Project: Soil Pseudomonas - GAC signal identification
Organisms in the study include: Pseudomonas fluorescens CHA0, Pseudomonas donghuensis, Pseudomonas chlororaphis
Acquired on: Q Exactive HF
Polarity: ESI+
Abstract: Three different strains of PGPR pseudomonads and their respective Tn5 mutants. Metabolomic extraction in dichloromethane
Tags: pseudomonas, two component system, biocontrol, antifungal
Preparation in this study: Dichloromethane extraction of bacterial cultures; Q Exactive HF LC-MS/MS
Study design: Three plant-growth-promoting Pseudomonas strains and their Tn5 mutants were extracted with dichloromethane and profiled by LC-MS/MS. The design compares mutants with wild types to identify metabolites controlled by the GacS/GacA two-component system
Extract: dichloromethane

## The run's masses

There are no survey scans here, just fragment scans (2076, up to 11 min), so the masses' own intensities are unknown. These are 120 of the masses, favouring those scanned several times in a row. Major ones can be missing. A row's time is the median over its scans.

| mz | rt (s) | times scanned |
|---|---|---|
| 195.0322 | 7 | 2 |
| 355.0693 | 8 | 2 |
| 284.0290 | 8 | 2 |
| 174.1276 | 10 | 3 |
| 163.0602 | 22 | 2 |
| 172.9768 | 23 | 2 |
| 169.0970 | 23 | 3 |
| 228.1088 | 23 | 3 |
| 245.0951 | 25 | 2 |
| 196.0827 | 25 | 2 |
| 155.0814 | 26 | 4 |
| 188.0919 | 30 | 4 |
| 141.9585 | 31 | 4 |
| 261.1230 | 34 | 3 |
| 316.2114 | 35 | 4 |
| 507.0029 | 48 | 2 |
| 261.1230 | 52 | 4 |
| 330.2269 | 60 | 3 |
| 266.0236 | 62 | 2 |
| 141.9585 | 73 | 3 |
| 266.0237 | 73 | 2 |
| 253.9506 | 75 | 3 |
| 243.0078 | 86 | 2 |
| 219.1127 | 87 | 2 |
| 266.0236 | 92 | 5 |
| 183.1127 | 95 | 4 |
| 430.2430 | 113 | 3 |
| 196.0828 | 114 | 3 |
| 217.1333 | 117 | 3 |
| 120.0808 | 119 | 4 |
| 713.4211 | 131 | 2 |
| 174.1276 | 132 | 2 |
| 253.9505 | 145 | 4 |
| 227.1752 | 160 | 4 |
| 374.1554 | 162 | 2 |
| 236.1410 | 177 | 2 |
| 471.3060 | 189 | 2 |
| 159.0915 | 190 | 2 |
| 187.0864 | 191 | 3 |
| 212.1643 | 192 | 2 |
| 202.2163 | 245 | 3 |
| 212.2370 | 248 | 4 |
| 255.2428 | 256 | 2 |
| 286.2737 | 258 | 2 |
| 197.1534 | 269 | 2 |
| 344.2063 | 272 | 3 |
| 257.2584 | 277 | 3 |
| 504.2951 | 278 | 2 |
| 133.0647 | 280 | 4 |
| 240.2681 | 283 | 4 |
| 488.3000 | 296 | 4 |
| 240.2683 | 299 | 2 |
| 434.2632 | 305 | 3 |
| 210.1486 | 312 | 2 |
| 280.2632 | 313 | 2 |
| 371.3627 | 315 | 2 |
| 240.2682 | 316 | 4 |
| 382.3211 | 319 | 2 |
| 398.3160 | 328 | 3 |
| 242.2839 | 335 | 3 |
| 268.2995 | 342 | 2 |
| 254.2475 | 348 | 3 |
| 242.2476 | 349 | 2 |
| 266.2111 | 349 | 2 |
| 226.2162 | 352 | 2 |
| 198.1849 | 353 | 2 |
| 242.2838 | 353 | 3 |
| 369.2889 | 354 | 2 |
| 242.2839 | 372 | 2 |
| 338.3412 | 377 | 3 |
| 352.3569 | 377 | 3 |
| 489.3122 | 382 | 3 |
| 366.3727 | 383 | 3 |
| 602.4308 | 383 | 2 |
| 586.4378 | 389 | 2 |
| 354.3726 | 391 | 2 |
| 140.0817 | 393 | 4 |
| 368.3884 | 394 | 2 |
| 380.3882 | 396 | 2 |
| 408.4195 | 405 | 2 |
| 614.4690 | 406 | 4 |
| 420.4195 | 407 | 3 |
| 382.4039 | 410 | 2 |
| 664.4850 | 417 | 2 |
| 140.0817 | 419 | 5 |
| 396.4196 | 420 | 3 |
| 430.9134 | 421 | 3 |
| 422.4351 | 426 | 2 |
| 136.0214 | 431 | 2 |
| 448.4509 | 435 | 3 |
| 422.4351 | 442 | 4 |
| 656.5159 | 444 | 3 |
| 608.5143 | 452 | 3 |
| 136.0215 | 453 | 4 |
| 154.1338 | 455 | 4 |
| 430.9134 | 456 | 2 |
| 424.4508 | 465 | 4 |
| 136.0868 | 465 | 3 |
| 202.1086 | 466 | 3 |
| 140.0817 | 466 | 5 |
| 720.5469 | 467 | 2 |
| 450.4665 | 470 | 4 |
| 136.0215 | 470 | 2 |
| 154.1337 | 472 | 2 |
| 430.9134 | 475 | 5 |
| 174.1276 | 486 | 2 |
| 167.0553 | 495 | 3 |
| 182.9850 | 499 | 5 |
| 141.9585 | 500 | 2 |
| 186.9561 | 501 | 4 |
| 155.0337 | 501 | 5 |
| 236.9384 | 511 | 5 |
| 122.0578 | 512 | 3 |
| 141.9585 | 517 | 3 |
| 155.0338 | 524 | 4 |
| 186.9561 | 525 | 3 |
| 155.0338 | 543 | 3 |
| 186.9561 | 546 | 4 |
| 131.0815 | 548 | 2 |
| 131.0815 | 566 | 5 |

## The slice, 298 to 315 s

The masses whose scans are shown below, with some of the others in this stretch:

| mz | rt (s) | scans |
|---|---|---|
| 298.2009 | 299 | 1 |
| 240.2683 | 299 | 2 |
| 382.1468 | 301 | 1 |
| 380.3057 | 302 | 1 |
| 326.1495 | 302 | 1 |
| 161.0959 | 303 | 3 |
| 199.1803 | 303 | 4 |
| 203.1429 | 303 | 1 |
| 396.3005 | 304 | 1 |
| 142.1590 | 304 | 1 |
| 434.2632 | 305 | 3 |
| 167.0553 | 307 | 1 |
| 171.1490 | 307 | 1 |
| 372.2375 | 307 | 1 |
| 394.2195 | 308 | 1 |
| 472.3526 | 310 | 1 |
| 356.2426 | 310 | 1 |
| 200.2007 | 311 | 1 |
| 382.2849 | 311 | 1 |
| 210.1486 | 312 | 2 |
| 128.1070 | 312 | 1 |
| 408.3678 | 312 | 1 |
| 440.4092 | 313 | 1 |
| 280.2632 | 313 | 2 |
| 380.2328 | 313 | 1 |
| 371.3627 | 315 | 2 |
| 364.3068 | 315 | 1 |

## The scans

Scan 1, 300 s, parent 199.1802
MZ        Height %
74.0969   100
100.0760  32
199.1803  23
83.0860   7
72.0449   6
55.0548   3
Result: Assigned product ions: 100.0760 C5H10NO+, 83.0860 C6H11+, 74.0969 C4H12N+. C11H23N2O+; most likely C11H22N2O as [M+H]+. No structure assigned. Likely class: Organic carbonic acids and derivatives.
Candidates for C11H22N2O [M+H]+, with the chance of each:
  3-cyclohexyl-1,1-diethylurea, CCN(CC)C(=O)NC1CCCCC1 0.20
  other 0.80

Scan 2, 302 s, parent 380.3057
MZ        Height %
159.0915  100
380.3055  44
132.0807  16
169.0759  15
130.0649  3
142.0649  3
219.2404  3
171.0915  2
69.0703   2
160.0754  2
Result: Fragment formulas: 159.0915 C10H11N2+, 132.0807 C9H10N+. Best formula C25H37N3 as [M+H]+; not identified further.

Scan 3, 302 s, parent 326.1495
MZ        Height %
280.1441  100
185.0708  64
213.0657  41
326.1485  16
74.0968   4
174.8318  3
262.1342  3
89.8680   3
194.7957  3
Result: Assigned product ions: 280.1441 C17H18N3O+, 213.0657 C12H9N2O2+, 185.0708 C11H9N2O+. C18H20N3O3+; most likely C18H19N3O3 as [M+H]+. No structure assigned.
Candidates for C18H19N3O3 [M+H]+, with the chance of each:
  CCC(C)C(NC(=O)c1cc2c(cn1)[nH]c1ccccc12)C(=O)O 0.05
  CC(C)CC(NC(=O)c1nccc2c1[nH]c1ccccc12)C(=O)O (in silico) 0.04
  CC(C)CC(NC(=O)c1cc2c(cn1)[nH]c1ccccc12)C(=O)O 0.03
  other 0.88

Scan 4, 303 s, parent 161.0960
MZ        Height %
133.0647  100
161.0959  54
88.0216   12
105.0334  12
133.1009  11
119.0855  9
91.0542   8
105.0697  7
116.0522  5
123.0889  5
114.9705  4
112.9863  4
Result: Fragment formulas: 133.1009 C10H13+, 133.0647 C9H9O+, 105.0334 C7H5O+. Ion formula C11H13O+; adduct and structure open.

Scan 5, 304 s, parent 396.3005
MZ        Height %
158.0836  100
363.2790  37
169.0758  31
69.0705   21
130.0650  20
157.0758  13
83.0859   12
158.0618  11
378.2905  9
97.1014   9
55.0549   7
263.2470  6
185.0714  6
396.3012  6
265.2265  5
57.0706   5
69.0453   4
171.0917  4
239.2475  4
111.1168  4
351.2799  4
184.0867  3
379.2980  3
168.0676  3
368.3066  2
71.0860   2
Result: Fragments: 169.0758 C11H9N2+, 69.0705 C5H9+. C25H38N3O+ fits the precursor's mass; [M+H]+ of C25H37N3O. Structure not assigned.

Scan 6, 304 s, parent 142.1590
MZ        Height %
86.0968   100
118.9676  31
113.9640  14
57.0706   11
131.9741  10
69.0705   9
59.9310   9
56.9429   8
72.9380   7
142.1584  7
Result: Ion formula C9H20N+; adduct and structure open.

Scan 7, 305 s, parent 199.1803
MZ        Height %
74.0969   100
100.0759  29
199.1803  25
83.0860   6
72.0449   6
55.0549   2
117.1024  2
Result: C11H23N2O+; most likely C11H22N2O as [M+H]+. No structure assigned. Likely class: Organic carbonic acids and derivatives.
Candidates for C11H22N2O [M+H]+, with the chance of each:
  3-cyclohexyl-1,1-diethylurea, CCN(CC)C(=O)NC1CCCCC1 0.20
  other 0.80

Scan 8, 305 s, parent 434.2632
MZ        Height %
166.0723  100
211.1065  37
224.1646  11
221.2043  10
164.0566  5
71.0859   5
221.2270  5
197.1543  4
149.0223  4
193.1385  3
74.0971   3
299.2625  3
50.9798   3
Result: Fragments with one fitting formula: 166.0723 C6H8N5O+, 164.0566 C6H6N5O+, 71.0859 C5H11+.

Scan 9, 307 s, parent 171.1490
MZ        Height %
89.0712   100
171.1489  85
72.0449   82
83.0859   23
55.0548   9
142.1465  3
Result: Assigned product ions: 89.0712 C3H9N2O+, 83.0859 C6H11+, 72.0449 C3H6NO+. C9H19N2O+; most likely C9H18N2O as [M+H]+. No structure assigned.
Candidates for C9H18N2O [M+H]+, with the chance of each:
  3-Cyclohexyl-1,1-dimethylurea, CN(C)C(=O)NC1CCCCC1 0.28
  other 0.72

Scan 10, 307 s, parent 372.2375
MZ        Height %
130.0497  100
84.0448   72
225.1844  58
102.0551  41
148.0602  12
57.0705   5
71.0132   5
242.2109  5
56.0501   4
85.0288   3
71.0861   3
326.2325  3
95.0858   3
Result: Assigned product ions: 225.1844 C14H25O2+, 130.0497 C5H8NO3+, 102.0551 C4H8NO2+, 84.0448 C4H6NO+. C19H34NO6+; most likely C19H33NO6 as [M+H]+. No structure assigned. Likely class: Carboxylic acids and derivatives.
Candidates for C19H33NO6 [M+H]+, with the chance of each:
  CCCCCCCCCCCC(=O)CC(=O)NC(CCC(=O)O)C(=O)O (in silico) 0.11
  CCCCCCCCCCCCC(=O)C(=O)NC(CCC(=O)O)C(=O)O (in silico) 0.04
  other 0.85

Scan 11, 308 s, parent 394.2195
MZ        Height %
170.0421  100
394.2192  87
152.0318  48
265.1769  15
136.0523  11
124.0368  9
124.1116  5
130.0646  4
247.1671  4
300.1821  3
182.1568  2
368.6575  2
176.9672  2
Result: Comes out with scan 10, and together they fit one molecule, C19H33NO6, as [M+H]+ there and [M+Na]+ here. So this ion is probably C19H33NNaO6+.

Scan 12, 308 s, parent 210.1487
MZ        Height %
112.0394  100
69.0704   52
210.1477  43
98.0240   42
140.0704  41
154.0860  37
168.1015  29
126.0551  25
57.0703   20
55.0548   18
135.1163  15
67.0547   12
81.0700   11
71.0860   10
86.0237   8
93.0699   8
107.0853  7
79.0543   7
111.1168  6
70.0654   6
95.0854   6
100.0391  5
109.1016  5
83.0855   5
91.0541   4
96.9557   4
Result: Fragment formulas: 112.0394 C5H6NO2+, 69.0704 C5H9+. Ion formula C12H20NO2+; adduct and structure open.

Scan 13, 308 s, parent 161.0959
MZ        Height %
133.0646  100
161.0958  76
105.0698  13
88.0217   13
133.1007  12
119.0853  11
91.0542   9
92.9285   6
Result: Ion formula C11H13O+; adduct and structure open.
Candidates for C11H14O2 [M+H-H2O]+, with the chance of each:
  3-(4-ethylphenyl)propanoic Acid, CCc1ccc(CCC(=O)O)cc1 0.12
  Ethyl 3-phenylpropionate, CCOC(=O)CCc1ccccc1 0.06
  other 0.82

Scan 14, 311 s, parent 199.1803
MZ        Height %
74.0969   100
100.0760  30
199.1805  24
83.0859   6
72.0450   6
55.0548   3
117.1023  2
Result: Peaks explained: 100.0760 C5H10NO+, 74.0969 C4H12N+. C11H23N2O+; most likely C11H22N2O as [M+H]+. No structure assigned. Likely class: Organic carbonic acids and derivatives.
Candidates for C11H22N2O [M+H]+, with the chance of each:
  3-cyclohexyl-1,1-diethylurea, CCN(CC)C(=O)NC1CCCCC1 0.20
  other 0.80

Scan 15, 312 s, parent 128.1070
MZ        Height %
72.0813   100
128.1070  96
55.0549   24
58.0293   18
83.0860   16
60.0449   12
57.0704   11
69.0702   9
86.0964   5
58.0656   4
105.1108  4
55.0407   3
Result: Assigned product ions: 83.0860 C6H11+, 72.0813 C4H10N+, 58.0293 C2H4NO+, 55.0549 C4H7+. Ion formula C7H14NO+; adduct and structure open.

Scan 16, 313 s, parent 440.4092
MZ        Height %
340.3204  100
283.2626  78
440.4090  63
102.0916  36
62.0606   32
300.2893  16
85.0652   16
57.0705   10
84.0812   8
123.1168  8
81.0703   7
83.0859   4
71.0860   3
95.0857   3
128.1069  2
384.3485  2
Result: Fragments: 340.3204 C21H42NO2+, 283.2626 C18H35O2+. C27H54NO3+; most likely C27H53NO3 as [M+H]+. No structure assigned.
Candidates for C27H53NO3 [M+H]+, with the chance of each:
  CCCCCCCCCCCCCCCC(=O)OCCN1C(C)(C)CC(O)CC1(C)C (in silico) 0.20
  other 0.80

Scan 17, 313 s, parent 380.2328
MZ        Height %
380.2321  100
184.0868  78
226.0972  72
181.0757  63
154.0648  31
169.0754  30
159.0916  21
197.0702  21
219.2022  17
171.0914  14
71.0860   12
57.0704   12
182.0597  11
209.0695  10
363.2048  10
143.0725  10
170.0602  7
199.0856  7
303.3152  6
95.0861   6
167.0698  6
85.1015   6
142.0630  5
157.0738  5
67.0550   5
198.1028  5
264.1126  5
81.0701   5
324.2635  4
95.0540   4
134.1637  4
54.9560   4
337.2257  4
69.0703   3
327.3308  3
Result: Fragments: 226.0972 C13H12N3O+, 184.0868 C11H10N3+, 181.0757 C12H9N2+, 169.0754 C11H9N2+, 159.0916 C10H11N2+, 154.0648 C11H8N+. Ion formula probably C23H30N3O2+.

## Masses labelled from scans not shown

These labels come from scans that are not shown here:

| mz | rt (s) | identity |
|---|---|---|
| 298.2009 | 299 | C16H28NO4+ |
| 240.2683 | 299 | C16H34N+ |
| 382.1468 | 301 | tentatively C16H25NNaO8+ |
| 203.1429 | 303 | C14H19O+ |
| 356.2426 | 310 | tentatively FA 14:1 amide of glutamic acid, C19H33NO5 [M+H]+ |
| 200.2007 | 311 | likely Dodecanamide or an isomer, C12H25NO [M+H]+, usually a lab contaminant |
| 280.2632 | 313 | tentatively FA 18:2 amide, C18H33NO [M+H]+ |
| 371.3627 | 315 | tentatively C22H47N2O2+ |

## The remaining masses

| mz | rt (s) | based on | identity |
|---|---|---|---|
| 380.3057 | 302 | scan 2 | probably C25H37N3 [M+H]+ |
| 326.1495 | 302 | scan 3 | probably C18H19N3O3 [M+H]+ |
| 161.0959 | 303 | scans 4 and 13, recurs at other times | C11H13O+ (perhaps background, or a peak's tail) |
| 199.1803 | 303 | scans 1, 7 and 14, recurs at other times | probably C11H22N2O [M+H]+ (perhaps background, or a peak's tail) |
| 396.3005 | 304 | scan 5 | probably C25H37N3O [M+H]+ |
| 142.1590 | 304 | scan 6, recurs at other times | C9H20N+ (perhaps background, or a peak's tail) |
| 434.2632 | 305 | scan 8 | no label |
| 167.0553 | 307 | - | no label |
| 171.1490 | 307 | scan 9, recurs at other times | probably C9H18N2O [M+H]+ (perhaps background, or a peak's tail) |
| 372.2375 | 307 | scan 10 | probably C19H33NO6 [M+H]+ |
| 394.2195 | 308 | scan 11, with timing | probably [M+Na]+ of the molecule that gives 372.2375 (C19H33NO6) |
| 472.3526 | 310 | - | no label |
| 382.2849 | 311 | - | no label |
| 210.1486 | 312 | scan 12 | C12H20NO2+ |
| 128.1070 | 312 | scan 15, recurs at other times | C7H14NO+ (perhaps background, or a peak's tail) |
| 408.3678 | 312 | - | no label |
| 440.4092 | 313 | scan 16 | probably C27H53NO3 [M+H]+ |
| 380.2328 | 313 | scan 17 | tentatively C23H30N3O2+ |
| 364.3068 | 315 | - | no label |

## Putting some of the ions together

- At 307 s, 2 masses probably come from one molecule, C19H33NO6: 372.2375 [M+H]+ and 394.2195 [M+Na]+.